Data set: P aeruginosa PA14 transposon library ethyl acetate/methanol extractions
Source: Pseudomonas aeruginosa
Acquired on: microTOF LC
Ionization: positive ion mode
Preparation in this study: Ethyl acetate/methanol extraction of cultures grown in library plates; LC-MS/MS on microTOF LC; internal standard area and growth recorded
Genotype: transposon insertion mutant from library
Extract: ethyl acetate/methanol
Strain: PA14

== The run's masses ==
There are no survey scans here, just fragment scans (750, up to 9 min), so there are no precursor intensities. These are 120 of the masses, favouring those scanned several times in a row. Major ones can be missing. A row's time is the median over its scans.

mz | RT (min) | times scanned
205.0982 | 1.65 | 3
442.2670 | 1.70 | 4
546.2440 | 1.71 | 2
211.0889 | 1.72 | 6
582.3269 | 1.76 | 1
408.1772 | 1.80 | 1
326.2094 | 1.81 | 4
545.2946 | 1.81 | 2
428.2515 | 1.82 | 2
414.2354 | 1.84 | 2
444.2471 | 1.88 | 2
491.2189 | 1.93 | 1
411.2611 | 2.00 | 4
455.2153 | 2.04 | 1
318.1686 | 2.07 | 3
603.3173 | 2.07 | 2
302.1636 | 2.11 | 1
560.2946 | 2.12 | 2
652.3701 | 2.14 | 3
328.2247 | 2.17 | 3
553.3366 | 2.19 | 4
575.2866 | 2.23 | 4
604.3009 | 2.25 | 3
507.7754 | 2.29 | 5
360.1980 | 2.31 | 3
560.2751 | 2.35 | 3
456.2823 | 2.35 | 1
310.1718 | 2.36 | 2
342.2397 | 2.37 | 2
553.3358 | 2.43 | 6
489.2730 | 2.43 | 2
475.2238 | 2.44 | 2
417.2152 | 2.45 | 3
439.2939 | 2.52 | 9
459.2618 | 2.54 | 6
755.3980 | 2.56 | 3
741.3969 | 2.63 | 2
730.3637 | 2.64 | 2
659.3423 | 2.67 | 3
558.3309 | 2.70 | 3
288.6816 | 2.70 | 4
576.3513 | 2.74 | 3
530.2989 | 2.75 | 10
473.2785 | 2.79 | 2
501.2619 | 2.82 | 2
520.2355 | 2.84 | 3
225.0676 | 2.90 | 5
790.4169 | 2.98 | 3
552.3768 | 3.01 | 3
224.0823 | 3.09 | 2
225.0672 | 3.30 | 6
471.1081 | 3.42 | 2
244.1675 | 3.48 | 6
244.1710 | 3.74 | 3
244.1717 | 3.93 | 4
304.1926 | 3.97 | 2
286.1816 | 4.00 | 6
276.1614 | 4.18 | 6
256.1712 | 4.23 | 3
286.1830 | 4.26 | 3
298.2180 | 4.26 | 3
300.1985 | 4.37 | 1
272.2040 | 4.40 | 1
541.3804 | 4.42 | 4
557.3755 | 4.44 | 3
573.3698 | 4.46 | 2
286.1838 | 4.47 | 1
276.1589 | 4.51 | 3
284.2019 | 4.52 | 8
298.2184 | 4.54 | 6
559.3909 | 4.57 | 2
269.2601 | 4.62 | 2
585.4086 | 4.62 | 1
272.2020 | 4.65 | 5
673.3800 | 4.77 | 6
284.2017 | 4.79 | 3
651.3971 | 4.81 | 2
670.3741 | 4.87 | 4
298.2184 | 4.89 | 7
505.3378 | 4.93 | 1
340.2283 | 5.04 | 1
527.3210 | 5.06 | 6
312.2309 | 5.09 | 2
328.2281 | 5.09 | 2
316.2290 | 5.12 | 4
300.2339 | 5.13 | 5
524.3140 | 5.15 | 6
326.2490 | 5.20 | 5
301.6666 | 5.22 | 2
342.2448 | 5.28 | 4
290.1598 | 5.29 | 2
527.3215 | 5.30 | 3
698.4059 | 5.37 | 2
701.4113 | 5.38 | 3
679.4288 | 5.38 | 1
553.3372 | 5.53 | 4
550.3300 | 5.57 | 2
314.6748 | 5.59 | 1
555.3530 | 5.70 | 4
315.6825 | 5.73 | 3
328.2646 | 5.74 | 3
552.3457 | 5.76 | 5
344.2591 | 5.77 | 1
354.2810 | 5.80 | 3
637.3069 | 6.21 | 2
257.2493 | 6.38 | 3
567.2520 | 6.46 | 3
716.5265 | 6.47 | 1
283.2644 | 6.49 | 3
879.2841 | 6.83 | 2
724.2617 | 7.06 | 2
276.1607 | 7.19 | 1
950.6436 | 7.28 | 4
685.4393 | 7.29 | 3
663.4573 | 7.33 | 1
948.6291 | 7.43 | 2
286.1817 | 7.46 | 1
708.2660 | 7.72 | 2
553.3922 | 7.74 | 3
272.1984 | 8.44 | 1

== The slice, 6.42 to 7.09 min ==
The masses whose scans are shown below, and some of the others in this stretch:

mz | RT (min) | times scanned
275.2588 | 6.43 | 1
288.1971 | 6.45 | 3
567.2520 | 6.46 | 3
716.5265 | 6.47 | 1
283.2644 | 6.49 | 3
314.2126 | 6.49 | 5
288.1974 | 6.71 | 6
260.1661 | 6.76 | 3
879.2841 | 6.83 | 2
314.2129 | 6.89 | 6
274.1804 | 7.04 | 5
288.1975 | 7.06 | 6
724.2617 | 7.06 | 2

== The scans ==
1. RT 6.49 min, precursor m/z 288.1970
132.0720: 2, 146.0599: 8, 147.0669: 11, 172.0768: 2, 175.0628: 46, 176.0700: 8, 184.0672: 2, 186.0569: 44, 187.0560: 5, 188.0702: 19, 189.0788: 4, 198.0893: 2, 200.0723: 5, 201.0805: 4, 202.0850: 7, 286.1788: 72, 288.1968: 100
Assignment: Ion formula C18H26NO2+; adduct and structure open.

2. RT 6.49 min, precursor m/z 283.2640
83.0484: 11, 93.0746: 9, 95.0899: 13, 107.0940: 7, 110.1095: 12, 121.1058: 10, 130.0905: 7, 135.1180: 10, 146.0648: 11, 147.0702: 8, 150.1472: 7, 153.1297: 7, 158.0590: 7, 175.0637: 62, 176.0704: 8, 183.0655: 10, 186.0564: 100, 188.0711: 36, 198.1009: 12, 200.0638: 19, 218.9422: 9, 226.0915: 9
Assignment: Ion formula probably C18H35O2+. This scan alone may not settle the call. Some main peaks are unassigned, so the spectrum may be mixed.

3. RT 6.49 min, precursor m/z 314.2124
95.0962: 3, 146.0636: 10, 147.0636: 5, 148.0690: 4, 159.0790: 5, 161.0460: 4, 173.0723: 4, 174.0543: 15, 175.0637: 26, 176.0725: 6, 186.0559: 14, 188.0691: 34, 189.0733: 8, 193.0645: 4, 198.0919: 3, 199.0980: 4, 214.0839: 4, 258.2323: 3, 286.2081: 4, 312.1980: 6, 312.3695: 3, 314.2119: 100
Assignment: Reads as metal adduct ion.

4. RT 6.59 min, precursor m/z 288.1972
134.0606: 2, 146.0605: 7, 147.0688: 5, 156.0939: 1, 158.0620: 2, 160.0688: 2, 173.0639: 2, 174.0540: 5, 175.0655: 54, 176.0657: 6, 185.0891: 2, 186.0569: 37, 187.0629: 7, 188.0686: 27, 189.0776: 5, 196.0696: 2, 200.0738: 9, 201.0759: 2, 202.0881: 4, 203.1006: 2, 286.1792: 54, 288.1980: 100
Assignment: Reads as calcium adduct ion (CaC17H30N+).

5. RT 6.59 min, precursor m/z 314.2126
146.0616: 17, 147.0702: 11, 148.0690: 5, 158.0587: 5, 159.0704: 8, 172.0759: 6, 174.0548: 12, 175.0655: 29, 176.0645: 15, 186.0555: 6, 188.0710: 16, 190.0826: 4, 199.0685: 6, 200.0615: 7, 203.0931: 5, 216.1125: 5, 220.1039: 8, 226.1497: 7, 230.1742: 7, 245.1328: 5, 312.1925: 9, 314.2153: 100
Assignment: Reads as metal adduct ion.

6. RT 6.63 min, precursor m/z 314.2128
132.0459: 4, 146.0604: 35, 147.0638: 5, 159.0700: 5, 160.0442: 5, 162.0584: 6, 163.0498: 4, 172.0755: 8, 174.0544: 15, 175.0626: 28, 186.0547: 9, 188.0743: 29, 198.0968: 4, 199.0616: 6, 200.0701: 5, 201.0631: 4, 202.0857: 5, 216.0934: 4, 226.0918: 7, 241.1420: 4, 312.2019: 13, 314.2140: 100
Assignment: Reads as metal adduct ion.

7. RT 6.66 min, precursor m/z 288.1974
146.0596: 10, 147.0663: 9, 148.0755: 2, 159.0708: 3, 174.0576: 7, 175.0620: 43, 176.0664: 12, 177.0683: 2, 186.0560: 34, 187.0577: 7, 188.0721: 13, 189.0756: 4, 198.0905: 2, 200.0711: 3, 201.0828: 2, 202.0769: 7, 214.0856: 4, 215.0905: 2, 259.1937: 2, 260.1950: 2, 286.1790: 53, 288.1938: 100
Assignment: Reads as calcium adduct ion (CaC17H30N+).

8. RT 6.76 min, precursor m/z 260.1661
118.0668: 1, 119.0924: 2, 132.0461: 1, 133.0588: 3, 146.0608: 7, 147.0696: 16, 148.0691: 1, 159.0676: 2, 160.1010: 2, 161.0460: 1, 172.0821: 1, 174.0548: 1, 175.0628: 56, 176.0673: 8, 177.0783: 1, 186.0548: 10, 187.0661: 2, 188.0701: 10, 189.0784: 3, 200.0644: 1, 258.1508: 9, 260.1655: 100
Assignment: Ion C16H22NO2+, likely [M+H]+ of C16H21NO2; structure open.
Candidates for C16H21NO2 [M+H]+, with the chance of each: 2-heptyl-3-hydroxy-4(1H)-Quinolone, CCCCCCCc1nc2ccccc2c(O)c1O (0.39); something else (0.61)
Peak formulas, by exact mass: m/z 260.1655 C16H22NO2+ (precursor); m/z 188.0701 C11H10NO2+; m/z 146.0608 C9H8NO+

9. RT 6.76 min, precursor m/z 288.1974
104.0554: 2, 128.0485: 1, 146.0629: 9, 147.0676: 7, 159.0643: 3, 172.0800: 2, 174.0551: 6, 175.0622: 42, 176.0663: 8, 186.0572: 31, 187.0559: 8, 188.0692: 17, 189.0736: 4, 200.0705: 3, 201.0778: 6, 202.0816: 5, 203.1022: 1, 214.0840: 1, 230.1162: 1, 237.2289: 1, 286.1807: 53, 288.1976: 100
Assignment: Reads as calcium adduct ion (CaC17H30N+).

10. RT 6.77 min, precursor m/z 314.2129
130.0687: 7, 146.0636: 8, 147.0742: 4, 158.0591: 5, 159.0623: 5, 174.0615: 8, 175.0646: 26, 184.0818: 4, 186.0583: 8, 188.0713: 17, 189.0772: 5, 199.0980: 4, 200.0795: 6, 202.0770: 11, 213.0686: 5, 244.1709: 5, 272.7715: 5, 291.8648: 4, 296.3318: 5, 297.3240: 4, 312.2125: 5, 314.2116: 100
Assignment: Ion C20H28NO2+, likely [M+H]+ of C20H27NO2; structure open.

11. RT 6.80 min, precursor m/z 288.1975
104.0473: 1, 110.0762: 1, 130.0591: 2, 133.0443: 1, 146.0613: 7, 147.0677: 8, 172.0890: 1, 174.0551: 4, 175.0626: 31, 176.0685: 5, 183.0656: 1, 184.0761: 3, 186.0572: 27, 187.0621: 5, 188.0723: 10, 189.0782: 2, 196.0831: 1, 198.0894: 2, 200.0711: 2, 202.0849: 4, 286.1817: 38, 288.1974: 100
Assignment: Reads as calcium adduct ion (CaC17H30N+).

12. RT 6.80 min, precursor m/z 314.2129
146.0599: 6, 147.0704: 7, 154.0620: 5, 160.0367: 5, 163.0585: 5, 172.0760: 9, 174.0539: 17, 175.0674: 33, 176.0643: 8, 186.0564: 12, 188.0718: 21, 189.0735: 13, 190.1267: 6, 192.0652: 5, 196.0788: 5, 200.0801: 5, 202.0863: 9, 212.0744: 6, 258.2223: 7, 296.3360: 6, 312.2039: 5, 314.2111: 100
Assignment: Reads as metal adduct ion.

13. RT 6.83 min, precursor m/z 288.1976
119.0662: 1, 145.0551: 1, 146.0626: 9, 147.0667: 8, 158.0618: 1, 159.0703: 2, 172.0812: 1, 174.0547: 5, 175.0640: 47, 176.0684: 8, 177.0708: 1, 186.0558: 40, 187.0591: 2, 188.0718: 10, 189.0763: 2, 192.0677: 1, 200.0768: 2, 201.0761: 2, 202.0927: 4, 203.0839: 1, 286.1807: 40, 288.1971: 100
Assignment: Reads as calcium adduct ion (CaC17H30N+).

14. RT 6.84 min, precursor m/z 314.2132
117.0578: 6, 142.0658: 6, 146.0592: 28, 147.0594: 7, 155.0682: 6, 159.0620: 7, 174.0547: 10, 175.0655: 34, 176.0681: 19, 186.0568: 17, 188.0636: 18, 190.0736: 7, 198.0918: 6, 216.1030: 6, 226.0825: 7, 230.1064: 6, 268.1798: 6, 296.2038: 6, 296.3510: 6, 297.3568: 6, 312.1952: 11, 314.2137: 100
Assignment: Ion formula probably C20H28NO2+.

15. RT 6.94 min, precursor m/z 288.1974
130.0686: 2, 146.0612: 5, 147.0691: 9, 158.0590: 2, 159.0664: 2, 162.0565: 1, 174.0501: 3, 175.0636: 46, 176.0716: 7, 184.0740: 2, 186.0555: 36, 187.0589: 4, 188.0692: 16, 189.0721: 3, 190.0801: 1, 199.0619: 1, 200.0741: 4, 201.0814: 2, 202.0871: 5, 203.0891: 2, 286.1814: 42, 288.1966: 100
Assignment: Reads as calcium adduct ion (CaC17H30N+).

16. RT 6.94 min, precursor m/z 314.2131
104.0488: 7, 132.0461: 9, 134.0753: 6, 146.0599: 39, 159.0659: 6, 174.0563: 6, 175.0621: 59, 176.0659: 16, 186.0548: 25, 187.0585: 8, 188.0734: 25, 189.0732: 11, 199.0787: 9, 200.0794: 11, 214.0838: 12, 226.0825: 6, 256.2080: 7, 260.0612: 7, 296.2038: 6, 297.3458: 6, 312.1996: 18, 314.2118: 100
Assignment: Reads as metal adduct ion.

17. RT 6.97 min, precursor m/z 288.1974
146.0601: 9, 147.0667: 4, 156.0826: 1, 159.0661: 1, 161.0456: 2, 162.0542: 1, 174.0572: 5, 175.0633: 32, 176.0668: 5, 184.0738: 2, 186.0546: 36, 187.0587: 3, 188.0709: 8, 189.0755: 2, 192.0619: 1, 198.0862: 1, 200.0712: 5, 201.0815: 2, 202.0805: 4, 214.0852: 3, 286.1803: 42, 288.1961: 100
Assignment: Reads as calcium adduct ion (CaC17H30N+).

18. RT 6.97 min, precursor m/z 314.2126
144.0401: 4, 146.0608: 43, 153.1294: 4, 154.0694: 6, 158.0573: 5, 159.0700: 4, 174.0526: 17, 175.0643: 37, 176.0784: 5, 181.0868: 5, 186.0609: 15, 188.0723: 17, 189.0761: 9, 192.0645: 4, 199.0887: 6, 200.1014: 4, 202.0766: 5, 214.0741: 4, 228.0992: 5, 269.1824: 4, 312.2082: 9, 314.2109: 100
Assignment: Ion C20H28NO2+, likely [M+H]+ of C20H27NO2; structure open.
Candidates for C20H27NO2 [M+H]+, with the chance of each: 1-hydroxy-2-[(Z)-undec-4-enyl]quinolin-4-one, CCCCCCC=CCCCc1cc(=O)c2ccccc2n1O (0.33); CC1CCCC1CCCCCc1c(O)c2ccccc2[nH]c1=O (0.06); something else (0.61)
Peak formulas, by exact mass: m/z 228.0992 C14H14NO2+; m/z 188.0723 C11H10NO2+; m/z 146.0608 C9H8NO+

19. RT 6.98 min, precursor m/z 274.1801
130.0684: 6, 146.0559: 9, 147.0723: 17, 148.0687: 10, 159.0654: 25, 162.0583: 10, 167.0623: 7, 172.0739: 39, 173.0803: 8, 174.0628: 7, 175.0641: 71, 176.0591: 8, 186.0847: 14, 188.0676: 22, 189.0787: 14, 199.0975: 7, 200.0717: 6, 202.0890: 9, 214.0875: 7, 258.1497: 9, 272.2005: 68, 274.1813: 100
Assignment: Ion formula C17H24NO2+; adduct and structure open. This scan alone may not settle the call.

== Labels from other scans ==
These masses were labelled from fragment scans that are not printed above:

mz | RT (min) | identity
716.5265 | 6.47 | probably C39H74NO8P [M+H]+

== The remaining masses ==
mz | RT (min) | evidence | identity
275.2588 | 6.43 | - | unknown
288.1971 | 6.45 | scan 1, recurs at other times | probably C18H26NO2+ (perhaps background, or a peak's tail)
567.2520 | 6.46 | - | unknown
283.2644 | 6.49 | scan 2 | tentatively C18H35O2+ (the spectrum may be mixed)
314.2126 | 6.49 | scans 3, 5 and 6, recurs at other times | probably a metal adduct ion (perhaps background, or a peak's tail)
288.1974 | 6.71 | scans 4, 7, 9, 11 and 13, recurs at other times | probably a calcium adduct ion (perhaps background, or a peak's tail)
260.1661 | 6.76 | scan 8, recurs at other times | probably C16H21NO2 [M+H]+ (perhaps background, or a peak's tail)
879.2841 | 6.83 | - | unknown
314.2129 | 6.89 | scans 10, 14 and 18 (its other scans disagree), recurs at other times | probably C20H27NO2 [M+H]+ (perhaps background, or a peak's tail)
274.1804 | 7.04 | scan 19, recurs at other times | probably C17H24NO2+ (perhaps background, or a peak's tail)
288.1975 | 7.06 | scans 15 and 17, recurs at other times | probably a calcium adduct ion (perhaps background, or a peak's tail)
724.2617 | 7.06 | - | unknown